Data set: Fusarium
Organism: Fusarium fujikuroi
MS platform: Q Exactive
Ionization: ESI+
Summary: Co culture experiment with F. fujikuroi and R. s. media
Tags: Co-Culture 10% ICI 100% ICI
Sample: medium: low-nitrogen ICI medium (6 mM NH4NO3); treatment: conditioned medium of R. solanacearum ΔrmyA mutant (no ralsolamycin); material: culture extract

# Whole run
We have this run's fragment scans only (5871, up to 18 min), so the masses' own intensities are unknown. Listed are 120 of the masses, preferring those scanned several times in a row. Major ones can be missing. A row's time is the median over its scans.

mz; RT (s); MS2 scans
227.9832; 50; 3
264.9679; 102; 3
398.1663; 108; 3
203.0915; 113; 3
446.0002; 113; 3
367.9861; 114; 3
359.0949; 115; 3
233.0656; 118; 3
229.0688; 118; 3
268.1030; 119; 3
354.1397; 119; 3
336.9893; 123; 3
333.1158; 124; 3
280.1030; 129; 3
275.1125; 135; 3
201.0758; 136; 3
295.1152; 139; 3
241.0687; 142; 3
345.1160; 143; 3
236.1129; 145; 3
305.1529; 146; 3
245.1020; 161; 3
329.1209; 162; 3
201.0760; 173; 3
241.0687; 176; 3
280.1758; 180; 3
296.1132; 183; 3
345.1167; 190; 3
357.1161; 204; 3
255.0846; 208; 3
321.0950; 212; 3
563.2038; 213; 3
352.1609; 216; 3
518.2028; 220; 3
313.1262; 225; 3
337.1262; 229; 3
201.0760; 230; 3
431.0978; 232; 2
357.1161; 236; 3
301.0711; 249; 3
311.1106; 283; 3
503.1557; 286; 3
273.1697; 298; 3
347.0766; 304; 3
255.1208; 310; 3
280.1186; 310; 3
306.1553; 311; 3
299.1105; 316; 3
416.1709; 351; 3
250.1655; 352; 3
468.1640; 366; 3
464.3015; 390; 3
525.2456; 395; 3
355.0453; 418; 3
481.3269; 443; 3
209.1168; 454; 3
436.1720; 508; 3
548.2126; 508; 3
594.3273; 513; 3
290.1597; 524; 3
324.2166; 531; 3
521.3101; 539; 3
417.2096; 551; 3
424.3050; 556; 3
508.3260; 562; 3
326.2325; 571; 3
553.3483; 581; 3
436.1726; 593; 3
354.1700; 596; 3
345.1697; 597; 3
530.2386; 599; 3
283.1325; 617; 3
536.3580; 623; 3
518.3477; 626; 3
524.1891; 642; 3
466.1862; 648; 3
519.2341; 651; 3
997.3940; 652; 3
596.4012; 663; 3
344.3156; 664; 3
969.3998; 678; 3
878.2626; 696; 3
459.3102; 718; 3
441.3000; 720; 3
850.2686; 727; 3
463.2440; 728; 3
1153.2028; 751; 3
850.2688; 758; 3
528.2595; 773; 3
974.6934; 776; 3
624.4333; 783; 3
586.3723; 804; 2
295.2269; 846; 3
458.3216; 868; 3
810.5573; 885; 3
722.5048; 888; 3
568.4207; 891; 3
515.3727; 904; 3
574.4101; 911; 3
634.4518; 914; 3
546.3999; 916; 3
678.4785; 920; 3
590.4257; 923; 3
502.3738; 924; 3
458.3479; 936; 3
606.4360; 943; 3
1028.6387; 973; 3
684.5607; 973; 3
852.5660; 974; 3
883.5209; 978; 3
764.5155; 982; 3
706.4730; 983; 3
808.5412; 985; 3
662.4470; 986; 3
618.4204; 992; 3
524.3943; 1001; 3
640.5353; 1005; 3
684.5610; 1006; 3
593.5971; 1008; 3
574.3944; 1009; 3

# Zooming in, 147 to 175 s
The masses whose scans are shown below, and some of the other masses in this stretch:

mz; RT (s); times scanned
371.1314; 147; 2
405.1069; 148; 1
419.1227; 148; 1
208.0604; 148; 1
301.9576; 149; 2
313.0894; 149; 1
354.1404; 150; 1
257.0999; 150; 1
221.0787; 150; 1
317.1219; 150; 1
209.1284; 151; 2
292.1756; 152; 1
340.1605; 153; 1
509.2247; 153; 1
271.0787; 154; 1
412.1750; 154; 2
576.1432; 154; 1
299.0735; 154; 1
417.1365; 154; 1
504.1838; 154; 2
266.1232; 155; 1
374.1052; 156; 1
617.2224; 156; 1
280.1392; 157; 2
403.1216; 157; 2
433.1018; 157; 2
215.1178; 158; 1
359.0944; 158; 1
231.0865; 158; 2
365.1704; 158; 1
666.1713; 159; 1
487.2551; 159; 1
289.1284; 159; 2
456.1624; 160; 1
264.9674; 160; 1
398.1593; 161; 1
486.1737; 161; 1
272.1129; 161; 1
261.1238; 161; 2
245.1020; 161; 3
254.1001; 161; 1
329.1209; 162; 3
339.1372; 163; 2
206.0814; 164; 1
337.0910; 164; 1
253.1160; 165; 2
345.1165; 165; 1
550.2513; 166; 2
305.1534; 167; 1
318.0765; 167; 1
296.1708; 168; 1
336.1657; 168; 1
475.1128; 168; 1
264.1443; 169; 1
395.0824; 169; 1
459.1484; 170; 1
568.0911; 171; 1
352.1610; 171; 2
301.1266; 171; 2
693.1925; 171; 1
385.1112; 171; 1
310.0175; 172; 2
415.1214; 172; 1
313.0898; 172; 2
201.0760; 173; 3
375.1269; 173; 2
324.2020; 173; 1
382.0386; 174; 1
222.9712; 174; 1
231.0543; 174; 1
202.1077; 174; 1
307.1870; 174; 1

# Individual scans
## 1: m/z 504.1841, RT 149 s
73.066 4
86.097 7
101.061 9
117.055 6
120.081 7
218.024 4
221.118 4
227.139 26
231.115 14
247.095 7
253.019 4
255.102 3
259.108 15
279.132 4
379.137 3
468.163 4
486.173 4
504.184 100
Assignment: Fragments with one fitting formula: 120.081 C8H10N+, 117.055 C5H9O3+, 101.061 C5H9O2+, 86.097 C5H12N+, 73.066 C4H9O+. Formula: undetermined. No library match.

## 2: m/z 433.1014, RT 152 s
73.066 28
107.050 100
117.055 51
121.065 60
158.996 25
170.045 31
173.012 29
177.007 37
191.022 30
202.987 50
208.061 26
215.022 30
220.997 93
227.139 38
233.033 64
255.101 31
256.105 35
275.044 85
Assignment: Fragments with one fitting formula: 121.065 C8H9O+, 117.055 C5H9O3+, 107.050 C7H7O+, 73.066 C4H9O+. Formula: undetermined. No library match.

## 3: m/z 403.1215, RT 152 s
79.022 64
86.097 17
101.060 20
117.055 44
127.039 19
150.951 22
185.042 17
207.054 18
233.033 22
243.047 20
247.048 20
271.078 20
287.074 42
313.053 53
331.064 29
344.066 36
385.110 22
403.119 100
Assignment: Fragments with one fitting formula: 117.055 C5H9O3+, 101.060 C5H9O2+, 86.097 C5H12N+. Formula: undetermined. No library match.

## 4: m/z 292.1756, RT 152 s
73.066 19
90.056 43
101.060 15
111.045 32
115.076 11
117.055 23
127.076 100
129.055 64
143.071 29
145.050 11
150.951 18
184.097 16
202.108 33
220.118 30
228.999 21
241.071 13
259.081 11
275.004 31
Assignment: Level 4: C13H25NO6 | [M+H]+.
Peak assignments: 73.066 C4H9O+; 90.056 C3H8NO2+; 101.060 C5H9O2+; 111.045 C6H7O2+; 115.076 C6H11O2+; 117.055 C5H9O3+; 127.076 C7H11O2+; 129.055 C6H9O3+; 143.071 C7H11O3+; 145.050 C6H9O4+; 202.108 C9H16NO4+ loss of C4H10O2; 220.118 C9H18NO5+ loss of C4H8O

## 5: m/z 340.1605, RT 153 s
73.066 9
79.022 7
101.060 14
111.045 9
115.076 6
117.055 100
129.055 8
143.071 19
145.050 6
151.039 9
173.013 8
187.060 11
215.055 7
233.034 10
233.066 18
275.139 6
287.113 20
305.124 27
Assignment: Best ion formula, uncertain: C13H26NO9+. This ion alone may not settle the call. Confidence 0.57.
Peak assignments: 73.066 C4H9O+; 101.060 C5H9O2+; 111.045 C6H7O2+; 115.076 C6H11O2+; 117.055 C5H9O3+; 129.055 C6H9O3+; 143.071 C7H11O3+; 145.050 C6H9O4+; 151.039 C8H7O3+; 187.060 C8H11O5+; 287.113 C13H19O7+ loss of 2 H2O + NH3; 305.124 C13H21O8+ loss of H2O + NH3

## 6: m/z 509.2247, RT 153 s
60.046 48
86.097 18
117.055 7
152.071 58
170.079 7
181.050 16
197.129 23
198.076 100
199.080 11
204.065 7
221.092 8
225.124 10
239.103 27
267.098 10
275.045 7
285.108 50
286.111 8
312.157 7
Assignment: Fragments with one fitting formula: 117.055 C5H9O3+, 86.097 C5H12N+. Formula: undetermined. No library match.

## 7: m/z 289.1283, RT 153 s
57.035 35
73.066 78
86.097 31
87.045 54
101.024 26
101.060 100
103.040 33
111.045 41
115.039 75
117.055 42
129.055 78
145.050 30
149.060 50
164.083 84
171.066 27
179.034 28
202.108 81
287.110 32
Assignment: Fragments with one fitting formula: 129.055 C6H9O3+, 117.055 C5H9O3+, 115.039 C5H7O3+, 111.045 C6H7O2+, 103.040 C4H7O3+, 101.060 C5H9O2+, 101.024 C4H5O3+, 87.045 C4H7O2+, 86.097 C5H12N+, 73.066 C4H9O+. Formula: undetermined. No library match.

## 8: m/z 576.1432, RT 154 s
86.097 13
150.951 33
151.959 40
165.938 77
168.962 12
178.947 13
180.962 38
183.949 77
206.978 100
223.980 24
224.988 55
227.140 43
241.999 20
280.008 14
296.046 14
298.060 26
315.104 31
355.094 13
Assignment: Fragments with one fitting formula: 86.097 C5H12N+. Formula: undetermined. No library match.

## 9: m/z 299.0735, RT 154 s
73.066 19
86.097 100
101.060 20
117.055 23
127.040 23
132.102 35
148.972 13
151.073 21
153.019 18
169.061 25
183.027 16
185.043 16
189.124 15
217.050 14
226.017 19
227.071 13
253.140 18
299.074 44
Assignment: Fragments with one fitting formula: 169.061 C7H9N2O3+, 127.040 C6H7O3+, 117.055 C5H9O3+, 101.060 C5H9O2+, 86.097 C5H12N+, 73.066 C4H9O+. Formula: undetermined. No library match.

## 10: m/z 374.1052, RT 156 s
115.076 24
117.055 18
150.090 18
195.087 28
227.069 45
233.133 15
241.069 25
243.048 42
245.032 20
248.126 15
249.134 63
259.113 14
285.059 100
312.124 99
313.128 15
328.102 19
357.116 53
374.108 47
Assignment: Neutral losses: CH2O2 to 328.102. Fragments with one fitting formula: 117.055 C5H9O3+, 115.076 C6H11O2+. Formula: undetermined. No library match.

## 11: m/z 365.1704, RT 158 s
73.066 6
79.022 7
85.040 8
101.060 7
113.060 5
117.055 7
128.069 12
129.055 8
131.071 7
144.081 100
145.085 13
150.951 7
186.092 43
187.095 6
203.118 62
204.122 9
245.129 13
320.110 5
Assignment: [M+H]+ of C18H24N2O6; a weak lead is CC(=O)NCCc1cn(C2OC(CO)C(O)C(O)C2O)c2ccccc12 or something close to it. Confidence 0.50.
Structure candidates for C18H24N2O6 [M+H]+, most likely first: 0.29 CC(=O)NCCc1cn(C2OC(CO)C(O)C(O)C2O)c2ccccc12; 0.71 other
Peak assignments: 73.066 C4H9O+; 85.040 C3H5N2O+; 101.060 C5H9O2+; 113.060 C6H9O2+; 117.055 C5H9O3+; 129.055 C6H9O3+; 131.071 C6H11O3+; 144.081 C10H10N+; 186.092 C12H12NO+; 203.118 C12H15N2O+; 245.129 C14H17N2O2+

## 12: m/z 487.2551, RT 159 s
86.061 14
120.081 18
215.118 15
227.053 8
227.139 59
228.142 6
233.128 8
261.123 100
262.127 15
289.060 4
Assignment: C25H35N4O6+; most likely C25H34N4O6 as [M+H]+. No structure assigned. Confidence 0.92.
Structure candidates for C25H34N4O6 [M+H]+, most likely first: 0.49 Cereusitin A, CC(C)CC1NC(=O)C2CC(O)CN2C(=O)C(Cc2ccccc2)NC(=O)C2CC(O)CN2C1=O; 0.51 other
Peak assignments: 86.061 C4H8NO+; 120.081 C8H10N+; 215.118 C13H15N2O+; 227.139 C11H19N2O3+; 233.128 C13H17N2O2+; 261.123 C14H17N2O3+

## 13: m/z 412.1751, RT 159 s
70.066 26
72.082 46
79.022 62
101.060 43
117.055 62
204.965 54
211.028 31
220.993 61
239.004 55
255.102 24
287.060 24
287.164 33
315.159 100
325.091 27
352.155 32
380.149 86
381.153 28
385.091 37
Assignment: C23H26NO6+; most likely C23H25NO6 as [M+H]+. No structure assigned. Confidence 0.77.
Peak assignments: 70.066 C4H8N+; 72.082 C4H10N+; 101.060 C5H9O2+; 117.055 C5H9O3+; 255.102 C16H15O3+; 315.159 C19H23O4+ loss of C4H3NO2; 352.155 C21H22NO4+ loss of C2H4O2; 380.149 C22H22NO5+ loss of CH4O

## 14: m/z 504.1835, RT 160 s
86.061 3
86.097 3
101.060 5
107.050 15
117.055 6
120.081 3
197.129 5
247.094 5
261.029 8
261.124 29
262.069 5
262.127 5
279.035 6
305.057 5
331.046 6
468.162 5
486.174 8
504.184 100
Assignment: Neutral losses: H2O to 486.174. Fragments with one fitting formula: 120.081 C8H10N+, 117.055 C5H9O3+, 107.050 C7H7O+, 101.060 C5H9O2+, 86.097 C5H12N+, 86.061 C4H8NO+. Formula: undetermined. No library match.

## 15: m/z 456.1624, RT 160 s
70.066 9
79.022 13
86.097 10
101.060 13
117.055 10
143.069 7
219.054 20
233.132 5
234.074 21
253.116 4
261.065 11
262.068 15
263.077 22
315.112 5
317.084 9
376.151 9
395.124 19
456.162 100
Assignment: Fragments with one fitting formula: 117.055 C5H9O3+, 101.060 C5H9O2+, 86.097 C5H12N+. Candidate ion formulas, none certain: C20H30N3O5S2+ 0.19. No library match.

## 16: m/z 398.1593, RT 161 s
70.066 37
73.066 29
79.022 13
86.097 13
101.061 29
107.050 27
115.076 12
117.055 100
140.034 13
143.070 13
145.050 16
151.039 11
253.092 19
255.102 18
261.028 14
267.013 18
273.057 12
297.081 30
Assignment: Formula only (level 4): ion C22H24NO6+; adduct uncertain.
Peak assignments: 70.066 C4H8N+; 73.066 C4H9O+; 86.097 C5H12N+; 101.061 C5H9O2+; 107.050 C7H7O+; 115.076 C6H11O2+; 117.055 C5H9O3+; 140.034 C6H6NO3+; 143.070 C7H11O3+; 145.050 C6H9O4+; 151.039 C8H7O3+; 255.102 C16H15O3+; 261.028 C12H7NO6+•; 297.081 C20H11NO2+•

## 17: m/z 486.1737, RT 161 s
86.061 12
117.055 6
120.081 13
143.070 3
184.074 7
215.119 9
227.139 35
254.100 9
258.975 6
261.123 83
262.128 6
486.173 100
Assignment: Fragments with one fitting formula: 120.081 C8H10N+, 117.055 C5H9O3+, 86.061 C4H8NO+. Formula: undetermined. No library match.

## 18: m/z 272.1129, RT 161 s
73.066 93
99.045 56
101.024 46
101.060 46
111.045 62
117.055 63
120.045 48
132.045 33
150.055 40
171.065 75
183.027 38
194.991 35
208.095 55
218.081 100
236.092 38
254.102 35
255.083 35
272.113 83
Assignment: The ion is C12H18NO6+. Confidence 1.00.
Peak assignments: 73.066 C4H9O+; 99.045 C5H7O2+; 101.024 C4H5O3+; 101.060 C5H9O2+; 111.045 C6H7O2+; 117.055 C5H9O3+; 120.045 C7H6NO+; 132.045 C8H6NO+; 150.055 C8H8NO2+; 171.065 C8H11O4+; 218.081 C12H12NO3+ loss of 3 H2O; 236.092 C12H14NO4+ loss of 2 H2O; 254.102 C12H16NO5+ loss of H2O; 272.113 C12H18NO6+ precursor

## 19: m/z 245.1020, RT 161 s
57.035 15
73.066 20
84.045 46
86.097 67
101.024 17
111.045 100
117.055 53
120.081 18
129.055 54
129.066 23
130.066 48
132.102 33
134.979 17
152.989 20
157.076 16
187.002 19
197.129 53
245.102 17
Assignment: Fragments with one fitting formula: 157.076 C10H9N2+, 130.066 C9H8N+, 129.066 C5H9N2O2+, 129.055 C6H9O3+, 120.081 C8H10N+, 117.055 C5H9O3+, 111.045 C6H7O2+, 101.024 C4H5O3+, 86.097 C5H12N+, 84.045 C4H6NO+, 73.066 C4H9O+. Formula: undetermined. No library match.

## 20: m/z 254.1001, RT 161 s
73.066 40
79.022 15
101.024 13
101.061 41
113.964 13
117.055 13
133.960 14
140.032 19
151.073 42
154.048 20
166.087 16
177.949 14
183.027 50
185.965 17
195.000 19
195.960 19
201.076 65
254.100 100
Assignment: Fragments with one fitting formula: 117.055 C5H9O3+, 101.061 C5H9O2+, 101.024 C4H5O3+, 73.066 C4H9O+. Formula: undetermined. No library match.

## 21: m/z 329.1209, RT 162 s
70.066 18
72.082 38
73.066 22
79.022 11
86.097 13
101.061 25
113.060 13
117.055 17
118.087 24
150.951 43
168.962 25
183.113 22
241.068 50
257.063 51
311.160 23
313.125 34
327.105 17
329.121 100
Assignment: Reads as metal adduct ion. Confidence 0.51.

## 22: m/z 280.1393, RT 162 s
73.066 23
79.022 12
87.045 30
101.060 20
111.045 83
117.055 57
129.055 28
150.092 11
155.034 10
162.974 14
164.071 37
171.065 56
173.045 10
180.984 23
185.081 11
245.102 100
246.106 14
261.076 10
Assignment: Best ion formula, uncertain: C11H22NO7+. A better scan would help confirm this. Confidence 0.87.
Peak assignments: 73.066 C4H9O+; 87.045 C4H7O2+; 101.060 C5H9O2+; 111.045 C6H7O2+; 117.055 C5H9O3+; 129.055 C6H9O3+; 150.092 C9H12NO+; 164.071 C9H10NO2+; 171.065 C8H11O4+; 185.081 C9H13O4+; 245.102 C11H17O6+ loss of H2O + NH3

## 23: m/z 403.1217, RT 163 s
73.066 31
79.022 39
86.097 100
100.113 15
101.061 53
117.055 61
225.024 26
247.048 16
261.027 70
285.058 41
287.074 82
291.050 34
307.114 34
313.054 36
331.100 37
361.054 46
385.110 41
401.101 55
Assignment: Fragments with one fitting formula: 117.055 C5H9O3+, 101.061 C5H9O2+, 100.113 C6H14N+, 86.097 C5H12N+, 73.066 C4H9O+. Formula: undetermined. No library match.

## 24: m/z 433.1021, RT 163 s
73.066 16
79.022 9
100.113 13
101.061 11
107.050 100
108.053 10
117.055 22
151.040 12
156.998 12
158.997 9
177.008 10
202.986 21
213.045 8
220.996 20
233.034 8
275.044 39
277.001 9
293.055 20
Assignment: Fragments with one fitting formula: 117.055 C5H9O3+, 107.050 C7H7O+, 101.061 C5H9O2+, 100.113 C6H14N+, 73.066 C4H9O+. Candidate ion formulas, none certain: C15H21N4O9S+ 0.20. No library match.

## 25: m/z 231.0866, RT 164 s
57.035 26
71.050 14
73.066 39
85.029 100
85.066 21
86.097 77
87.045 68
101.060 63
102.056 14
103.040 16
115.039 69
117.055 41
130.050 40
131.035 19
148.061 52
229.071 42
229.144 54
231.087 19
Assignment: Neutral losses: C6H10O4 to 85.029. Fragments with one fitting formula: 131.035 C5H7O4+, 117.055 C5H9O3+, 115.039 C5H7O3+, 103.040 C4H7O3+, 102.056 C4H8NO2+, 101.060 C5H9O2+, 87.045 C4H7O2+, 85.066 C5H9O+, 85.029 C4H5O2+, 73.066 C4H9O+, 71.050 C4H7O+. Formula: undetermined. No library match.

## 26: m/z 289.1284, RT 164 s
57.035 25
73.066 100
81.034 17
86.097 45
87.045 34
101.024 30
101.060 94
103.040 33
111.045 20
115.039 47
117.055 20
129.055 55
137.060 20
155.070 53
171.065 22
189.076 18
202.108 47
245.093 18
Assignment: Fragments with one fitting formula: 129.055 C6H9O3+, 117.055 C5H9O3+, 115.039 C5H7O3+, 111.045 C6H7O2+, 103.040 C4H7O3+, 101.060 C5H9O2+, 101.024 C4H5O3+, 87.045 C4H7O2+, 86.097 C5H12N+, 81.034 C5H5O+, 73.066 C4H9O+. Formula: undetermined. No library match.

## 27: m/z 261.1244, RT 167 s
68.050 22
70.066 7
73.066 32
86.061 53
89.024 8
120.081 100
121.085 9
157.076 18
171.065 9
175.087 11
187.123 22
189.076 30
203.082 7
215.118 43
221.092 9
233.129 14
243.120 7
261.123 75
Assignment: C14H17N2O3+; most likely C14H16N2O3 as [M+H]+. No structure assigned. Confidence 0.74.
Peak assignments: 68.050 C4H6N+; 70.066 C4H8N+; 73.066 C4H9O+; 86.061 C4H8NO+; 89.024 C3H5O3+; 120.081 C8H10N+; 157.076 C10H9N2+; 175.087 C10H11N2O+ loss of C4H6O2; 187.123 C12H15N2+ loss of C2H2O3; 203.082 C11H11N2O2+ loss of C3H6O; 215.118 C13H15N2O+ loss of CH2O2; 221.092 C11H13N2O3+ loss of C3H4; 233.129 C13H17N2O2+ loss of CO; 261.123 C14H17N2O3+ precursor

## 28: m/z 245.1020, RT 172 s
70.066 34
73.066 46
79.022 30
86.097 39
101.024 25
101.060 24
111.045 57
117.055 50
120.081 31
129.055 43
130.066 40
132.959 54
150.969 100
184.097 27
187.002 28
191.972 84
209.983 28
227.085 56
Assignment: Fragments with one fitting formula: 130.066 C9H8N+, 129.055 C6H9O3+, 120.081 C8H10N+, 117.055 C5H9O3+, 111.045 C6H7O2+, 101.060 C5H9O2+, 101.024 C4H5O3+, 86.097 C5H12N+, 73.066 C4H9O+, 70.066 C4H8N+. Formula: undetermined. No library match.

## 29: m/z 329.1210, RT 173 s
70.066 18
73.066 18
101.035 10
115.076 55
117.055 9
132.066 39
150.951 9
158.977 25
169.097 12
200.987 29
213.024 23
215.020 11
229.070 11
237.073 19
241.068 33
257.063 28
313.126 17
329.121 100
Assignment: Fragments with one fitting formula: 132.066 C5H10NO3+, 117.055 C5H9O3+, 115.076 C6H11O2+, 101.035 C3H5N2O2+, 73.066 C4H9O+. Formula: undetermined. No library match.

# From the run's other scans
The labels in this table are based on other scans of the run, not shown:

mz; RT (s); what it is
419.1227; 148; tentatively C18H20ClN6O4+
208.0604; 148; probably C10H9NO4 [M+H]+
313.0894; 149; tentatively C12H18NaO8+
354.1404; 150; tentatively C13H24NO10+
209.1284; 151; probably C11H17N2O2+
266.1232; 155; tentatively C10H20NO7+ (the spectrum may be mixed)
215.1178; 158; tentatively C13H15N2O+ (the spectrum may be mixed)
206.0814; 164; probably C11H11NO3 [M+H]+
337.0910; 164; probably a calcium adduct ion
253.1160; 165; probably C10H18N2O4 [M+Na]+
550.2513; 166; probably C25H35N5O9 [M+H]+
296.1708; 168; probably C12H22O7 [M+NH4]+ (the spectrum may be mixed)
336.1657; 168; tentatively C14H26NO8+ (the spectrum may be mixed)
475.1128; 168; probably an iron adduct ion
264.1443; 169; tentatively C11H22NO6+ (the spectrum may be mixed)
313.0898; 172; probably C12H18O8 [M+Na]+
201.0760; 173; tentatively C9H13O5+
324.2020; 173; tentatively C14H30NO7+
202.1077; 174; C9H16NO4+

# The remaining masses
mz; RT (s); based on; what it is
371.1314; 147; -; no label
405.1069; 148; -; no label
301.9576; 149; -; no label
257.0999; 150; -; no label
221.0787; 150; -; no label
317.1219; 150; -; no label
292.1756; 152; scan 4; probably C13H25NO6 [M+H]+
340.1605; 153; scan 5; tentatively C13H26NO9+
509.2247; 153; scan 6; no label
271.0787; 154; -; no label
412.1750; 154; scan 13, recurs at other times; probably C23H25NO6 [M+H]+ (perhaps background, or a peak's tail)
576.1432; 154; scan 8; no label
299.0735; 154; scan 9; no label
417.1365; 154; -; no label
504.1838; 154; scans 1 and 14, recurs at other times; no label (perhaps background, or a peak's tail)
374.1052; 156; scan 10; no label
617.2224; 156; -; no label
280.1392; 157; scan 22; tentatively C11H22NO7+
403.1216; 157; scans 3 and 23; no label
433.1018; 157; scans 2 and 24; no label
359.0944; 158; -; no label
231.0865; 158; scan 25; no label
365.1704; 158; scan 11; tentatively CC(=O)NCCc1cn(C2OC(CO)C(O)C(O)C2O)c2ccccc12 or an isomer, C18H24N2O6 [M+H]+
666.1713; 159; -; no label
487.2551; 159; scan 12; probably C25H34N4O6 [M+H]+
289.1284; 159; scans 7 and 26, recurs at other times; no label (perhaps background, or a peak's tail)
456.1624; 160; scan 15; no label
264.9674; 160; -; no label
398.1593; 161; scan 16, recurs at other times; C22H24NO6+ (perhaps background, or a peak's tail)
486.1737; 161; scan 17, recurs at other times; no label (perhaps background, or a peak's tail)
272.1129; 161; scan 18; C12H18NO6+
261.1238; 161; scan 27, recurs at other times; probably C14H16N2O3 [M+H]+ (perhaps background, or a peak's tail)
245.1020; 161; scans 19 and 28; no label
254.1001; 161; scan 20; no label
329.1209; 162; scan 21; probably a metal adduct ion
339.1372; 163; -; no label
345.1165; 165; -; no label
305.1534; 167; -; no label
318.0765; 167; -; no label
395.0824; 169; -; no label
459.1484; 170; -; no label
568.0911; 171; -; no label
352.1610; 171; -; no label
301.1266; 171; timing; probably [M+Na]+ of the molecule that gives 296.1708 (C12H22O7)
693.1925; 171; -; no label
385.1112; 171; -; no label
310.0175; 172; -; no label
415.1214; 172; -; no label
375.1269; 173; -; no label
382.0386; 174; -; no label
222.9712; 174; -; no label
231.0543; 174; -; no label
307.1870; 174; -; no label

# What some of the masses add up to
- At 168 s, 2 masses probably come from one molecule, C12H22O7: 296.1708 [M+NH4]+ and 301.1266 [M+Na]+.